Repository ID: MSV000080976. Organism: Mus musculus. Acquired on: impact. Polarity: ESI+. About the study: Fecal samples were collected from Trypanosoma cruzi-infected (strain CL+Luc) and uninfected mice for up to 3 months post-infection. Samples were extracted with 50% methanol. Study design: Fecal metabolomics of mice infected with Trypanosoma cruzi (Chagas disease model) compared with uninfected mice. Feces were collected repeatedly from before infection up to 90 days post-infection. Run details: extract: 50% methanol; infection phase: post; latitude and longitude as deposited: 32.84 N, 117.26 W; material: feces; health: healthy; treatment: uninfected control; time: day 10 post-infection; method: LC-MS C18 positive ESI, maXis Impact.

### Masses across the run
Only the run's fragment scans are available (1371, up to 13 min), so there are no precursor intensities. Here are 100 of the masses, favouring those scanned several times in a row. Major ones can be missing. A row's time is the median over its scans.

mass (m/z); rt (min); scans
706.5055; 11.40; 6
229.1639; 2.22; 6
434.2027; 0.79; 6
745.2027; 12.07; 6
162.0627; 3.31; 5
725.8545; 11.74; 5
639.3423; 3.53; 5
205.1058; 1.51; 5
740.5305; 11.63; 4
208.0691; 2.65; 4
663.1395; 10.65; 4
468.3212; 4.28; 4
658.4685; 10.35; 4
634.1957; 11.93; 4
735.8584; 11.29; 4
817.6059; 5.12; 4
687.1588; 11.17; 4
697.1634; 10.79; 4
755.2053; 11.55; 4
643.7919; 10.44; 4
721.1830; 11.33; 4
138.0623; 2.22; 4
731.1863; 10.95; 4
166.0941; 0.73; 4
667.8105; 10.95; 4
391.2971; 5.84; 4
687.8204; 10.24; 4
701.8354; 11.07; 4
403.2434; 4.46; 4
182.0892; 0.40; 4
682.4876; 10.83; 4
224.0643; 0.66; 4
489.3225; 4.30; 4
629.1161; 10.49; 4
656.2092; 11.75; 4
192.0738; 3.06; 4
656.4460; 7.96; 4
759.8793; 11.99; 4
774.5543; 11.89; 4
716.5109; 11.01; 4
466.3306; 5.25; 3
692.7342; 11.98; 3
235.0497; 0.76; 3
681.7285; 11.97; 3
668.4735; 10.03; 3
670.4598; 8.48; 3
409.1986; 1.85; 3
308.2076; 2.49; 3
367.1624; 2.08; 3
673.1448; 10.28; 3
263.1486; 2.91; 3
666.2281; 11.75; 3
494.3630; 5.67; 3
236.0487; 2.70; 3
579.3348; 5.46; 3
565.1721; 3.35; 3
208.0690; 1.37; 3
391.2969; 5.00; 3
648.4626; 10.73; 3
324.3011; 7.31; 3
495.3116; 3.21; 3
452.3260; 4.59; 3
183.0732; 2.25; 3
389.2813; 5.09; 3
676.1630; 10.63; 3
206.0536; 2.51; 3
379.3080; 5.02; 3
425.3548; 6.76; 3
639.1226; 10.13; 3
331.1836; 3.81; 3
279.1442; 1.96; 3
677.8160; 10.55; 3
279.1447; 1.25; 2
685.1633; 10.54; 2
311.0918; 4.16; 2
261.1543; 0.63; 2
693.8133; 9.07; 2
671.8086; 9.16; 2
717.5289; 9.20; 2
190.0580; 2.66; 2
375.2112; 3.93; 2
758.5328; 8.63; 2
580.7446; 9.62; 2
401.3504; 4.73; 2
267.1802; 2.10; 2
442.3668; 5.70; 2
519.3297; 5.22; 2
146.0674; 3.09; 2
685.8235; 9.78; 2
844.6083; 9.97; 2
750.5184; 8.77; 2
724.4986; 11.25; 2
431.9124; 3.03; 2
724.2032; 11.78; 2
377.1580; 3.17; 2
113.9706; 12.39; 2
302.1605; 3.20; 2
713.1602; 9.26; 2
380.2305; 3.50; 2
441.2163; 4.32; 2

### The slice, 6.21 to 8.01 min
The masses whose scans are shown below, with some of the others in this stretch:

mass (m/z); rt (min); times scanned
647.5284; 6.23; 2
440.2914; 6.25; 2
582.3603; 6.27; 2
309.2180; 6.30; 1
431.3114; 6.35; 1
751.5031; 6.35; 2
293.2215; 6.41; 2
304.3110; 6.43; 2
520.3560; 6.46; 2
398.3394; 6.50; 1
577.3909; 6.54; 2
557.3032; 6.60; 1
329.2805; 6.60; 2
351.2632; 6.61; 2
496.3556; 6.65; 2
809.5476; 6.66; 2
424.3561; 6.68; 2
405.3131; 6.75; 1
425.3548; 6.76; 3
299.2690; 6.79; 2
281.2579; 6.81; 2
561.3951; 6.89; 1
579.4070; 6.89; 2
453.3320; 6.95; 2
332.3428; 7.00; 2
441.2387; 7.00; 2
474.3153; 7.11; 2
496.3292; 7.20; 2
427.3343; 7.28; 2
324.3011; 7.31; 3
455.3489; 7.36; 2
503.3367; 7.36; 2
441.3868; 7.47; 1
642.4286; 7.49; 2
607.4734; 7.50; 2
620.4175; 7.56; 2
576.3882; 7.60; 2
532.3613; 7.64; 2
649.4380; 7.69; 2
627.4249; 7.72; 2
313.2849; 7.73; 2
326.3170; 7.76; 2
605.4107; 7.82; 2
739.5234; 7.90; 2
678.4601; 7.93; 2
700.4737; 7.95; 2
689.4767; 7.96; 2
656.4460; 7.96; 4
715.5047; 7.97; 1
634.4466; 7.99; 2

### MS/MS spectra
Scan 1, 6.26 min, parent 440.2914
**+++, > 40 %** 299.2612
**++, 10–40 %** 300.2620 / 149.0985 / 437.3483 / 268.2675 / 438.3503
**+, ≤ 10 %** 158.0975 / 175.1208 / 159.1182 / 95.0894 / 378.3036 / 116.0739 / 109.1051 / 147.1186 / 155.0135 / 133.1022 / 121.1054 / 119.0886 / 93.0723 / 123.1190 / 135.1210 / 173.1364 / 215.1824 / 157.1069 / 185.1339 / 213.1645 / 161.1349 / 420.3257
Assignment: Not annotated.

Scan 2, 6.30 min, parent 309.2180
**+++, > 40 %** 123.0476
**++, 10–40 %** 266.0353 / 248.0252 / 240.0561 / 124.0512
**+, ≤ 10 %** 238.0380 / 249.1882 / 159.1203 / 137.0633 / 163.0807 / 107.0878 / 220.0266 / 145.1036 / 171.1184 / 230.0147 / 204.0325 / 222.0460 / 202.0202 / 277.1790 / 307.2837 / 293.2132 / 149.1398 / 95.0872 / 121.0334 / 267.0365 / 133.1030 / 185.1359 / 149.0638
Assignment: Reads as calcium adduct ion (CaC11H33N4O3+).

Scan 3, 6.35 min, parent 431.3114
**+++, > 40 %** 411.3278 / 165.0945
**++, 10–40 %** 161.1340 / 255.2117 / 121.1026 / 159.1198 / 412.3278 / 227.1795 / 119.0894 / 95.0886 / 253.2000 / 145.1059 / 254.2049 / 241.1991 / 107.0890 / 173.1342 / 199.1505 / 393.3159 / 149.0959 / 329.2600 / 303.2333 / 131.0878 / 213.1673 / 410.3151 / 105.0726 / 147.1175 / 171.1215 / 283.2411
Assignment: Ion formula C22H43N2O6+; adduct and structure open. This scan alone may not settle the call.

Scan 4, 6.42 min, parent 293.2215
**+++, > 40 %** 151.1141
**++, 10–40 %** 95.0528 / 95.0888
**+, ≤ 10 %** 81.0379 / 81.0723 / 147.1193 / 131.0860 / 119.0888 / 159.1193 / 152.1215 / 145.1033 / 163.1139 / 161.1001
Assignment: Ranked ion formulas (unconfirmed): C17H29N2O2+ 0.23.

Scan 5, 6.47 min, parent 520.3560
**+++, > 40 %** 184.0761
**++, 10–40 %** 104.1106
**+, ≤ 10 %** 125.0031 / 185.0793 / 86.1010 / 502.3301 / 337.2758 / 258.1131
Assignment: Ranked ion formulas (unconfirmed): C29H50N3O3S+ 0.09.

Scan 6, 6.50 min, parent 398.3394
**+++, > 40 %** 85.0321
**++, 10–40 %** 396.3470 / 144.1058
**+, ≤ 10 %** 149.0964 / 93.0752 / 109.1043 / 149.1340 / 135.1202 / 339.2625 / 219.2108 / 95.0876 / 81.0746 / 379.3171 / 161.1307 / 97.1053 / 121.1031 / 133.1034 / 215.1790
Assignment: No annotation.

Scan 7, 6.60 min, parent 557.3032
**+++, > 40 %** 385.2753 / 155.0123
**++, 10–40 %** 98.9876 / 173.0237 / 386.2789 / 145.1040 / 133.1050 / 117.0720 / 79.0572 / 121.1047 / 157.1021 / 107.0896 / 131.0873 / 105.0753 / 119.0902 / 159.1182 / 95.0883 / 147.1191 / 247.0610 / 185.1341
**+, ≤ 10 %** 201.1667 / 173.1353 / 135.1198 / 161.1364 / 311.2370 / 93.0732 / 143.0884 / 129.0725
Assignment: Unknown.

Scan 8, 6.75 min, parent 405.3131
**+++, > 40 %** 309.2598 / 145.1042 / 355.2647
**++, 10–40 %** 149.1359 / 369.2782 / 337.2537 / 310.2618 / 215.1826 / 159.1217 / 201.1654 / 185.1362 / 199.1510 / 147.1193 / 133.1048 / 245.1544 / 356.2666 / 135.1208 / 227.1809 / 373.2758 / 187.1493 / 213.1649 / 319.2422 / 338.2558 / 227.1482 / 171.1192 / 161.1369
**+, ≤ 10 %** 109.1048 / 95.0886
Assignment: Best ion formula, uncertain: C27H42NaO+. This ion alone may not settle the call. Some main peaks are unassigned, so the spectrum may be mixed.

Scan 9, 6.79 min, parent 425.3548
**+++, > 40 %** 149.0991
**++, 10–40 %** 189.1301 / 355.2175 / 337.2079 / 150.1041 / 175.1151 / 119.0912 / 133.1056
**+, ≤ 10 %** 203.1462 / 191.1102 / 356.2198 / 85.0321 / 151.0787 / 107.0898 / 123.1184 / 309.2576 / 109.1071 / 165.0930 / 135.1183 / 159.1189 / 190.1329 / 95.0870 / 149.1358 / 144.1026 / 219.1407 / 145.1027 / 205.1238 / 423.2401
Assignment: No annotation.

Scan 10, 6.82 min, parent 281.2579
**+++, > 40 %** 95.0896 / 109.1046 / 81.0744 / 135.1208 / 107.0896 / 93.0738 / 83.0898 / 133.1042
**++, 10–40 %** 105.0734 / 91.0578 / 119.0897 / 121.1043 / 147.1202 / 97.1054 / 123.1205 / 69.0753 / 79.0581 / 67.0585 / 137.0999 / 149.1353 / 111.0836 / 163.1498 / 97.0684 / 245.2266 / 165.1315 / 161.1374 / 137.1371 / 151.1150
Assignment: Not annotated.

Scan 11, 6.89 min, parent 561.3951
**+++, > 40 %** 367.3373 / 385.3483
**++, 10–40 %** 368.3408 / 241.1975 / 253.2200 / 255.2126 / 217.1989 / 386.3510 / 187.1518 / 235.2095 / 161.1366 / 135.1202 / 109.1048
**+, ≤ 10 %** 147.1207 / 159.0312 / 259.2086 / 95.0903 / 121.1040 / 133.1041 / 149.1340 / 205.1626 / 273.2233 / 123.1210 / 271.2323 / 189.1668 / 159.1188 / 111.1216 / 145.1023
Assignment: Unassigned.

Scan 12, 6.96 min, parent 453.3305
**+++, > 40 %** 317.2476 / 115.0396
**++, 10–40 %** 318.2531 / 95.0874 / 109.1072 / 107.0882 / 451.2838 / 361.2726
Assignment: Not annotated.

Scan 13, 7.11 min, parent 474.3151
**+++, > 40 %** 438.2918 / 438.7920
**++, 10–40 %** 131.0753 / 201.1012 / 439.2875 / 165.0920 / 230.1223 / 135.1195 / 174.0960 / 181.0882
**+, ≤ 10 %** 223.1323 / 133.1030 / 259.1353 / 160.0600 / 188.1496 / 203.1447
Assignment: Neutral losses: 2 H2O to 438.2918.

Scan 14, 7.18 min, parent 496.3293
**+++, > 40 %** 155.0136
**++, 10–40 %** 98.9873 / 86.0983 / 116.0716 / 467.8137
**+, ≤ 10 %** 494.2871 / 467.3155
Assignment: No annotation.

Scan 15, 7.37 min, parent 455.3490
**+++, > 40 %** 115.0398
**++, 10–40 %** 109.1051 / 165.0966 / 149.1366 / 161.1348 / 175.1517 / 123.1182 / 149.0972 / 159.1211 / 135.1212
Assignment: Unassigned.

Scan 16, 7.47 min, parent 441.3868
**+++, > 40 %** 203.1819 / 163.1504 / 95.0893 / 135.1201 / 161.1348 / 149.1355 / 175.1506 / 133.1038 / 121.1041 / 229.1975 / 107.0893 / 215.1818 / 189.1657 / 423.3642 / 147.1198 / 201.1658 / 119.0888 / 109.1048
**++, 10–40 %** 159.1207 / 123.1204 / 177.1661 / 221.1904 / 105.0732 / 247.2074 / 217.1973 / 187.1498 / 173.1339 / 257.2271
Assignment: Unknown.

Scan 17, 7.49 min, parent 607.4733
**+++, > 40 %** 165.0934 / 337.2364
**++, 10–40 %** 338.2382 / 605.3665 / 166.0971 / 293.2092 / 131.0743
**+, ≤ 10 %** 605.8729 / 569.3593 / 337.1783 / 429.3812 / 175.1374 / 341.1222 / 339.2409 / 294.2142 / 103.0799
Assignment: Best ion formula, uncertain: C38H64NaO4+. This ion alone may not settle the call.
Annotated peaks: 165.0934 = C10H13O2+; 293.2092 = C16H30NaO3+; 337.1783 = C20H26NaO3+

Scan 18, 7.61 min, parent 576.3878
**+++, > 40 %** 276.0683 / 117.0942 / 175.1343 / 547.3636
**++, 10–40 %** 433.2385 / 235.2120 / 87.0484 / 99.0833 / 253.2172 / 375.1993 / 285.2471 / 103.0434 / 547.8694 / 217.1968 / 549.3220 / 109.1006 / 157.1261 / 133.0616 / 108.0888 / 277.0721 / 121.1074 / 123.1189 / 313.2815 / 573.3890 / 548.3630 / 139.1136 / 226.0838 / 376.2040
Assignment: No annotation.

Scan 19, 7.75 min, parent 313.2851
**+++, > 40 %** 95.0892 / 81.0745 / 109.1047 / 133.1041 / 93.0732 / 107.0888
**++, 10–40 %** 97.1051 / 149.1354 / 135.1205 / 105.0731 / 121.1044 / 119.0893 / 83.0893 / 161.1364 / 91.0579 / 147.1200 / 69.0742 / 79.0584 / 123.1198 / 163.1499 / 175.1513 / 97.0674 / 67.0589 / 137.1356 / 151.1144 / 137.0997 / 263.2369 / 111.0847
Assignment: Best ion formula, uncertain: C18H37N2O2+. This scan alone may not settle the call. Some main peaks are unassigned, so the spectrum may be mixed.

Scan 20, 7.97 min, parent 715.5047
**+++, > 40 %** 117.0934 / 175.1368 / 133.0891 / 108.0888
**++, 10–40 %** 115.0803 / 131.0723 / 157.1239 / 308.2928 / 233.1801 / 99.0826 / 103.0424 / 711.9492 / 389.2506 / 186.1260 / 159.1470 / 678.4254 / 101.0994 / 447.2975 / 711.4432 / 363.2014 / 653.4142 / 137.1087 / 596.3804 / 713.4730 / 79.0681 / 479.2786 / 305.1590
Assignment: Unknown.

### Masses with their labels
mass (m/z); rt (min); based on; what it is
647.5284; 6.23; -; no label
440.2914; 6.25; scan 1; no label
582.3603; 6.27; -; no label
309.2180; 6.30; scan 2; probably a calcium adduct ion
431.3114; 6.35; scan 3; probably C22H43N2O6+
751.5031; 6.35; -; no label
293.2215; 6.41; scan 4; no label
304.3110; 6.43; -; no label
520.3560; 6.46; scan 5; no label
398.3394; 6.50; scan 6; no label
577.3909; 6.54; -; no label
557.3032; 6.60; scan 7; no label
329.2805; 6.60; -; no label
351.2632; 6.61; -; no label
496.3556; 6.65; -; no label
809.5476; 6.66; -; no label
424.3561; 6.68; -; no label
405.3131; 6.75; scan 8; tentatively C27H42NaO+ (the spectrum may be mixed)
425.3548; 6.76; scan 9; no label
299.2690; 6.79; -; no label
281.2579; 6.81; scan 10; no label
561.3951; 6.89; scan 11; no label
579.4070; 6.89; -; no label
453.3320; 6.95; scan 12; no label
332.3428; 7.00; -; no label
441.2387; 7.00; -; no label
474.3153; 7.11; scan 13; no label
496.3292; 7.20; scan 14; no label
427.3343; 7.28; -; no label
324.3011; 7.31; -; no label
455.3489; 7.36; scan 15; no label
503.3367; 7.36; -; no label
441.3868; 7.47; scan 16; no label
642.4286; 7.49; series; likely a PEG-type polymer or detergent, one of a series 44.026 Da apart in neutral mass
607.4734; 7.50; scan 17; tentatively C38H64NaO4+
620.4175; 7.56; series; likely a PEG-type polymer or detergent, one of a series 44.026 Da apart in neutral mass
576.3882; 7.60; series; likely a PEG-type polymer or detergent, one of a series 44.026 Da apart in neutral mass
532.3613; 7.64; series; likely a PEG-type polymer or detergent, one of a series 44.026 Da apart in neutral mass
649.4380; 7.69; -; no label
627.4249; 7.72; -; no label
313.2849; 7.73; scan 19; tentatively C18H37N2O2+ (the spectrum may be mixed)
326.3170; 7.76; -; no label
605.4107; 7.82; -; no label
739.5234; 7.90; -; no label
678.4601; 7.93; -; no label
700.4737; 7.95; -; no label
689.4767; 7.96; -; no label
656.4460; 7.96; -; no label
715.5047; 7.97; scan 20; no label
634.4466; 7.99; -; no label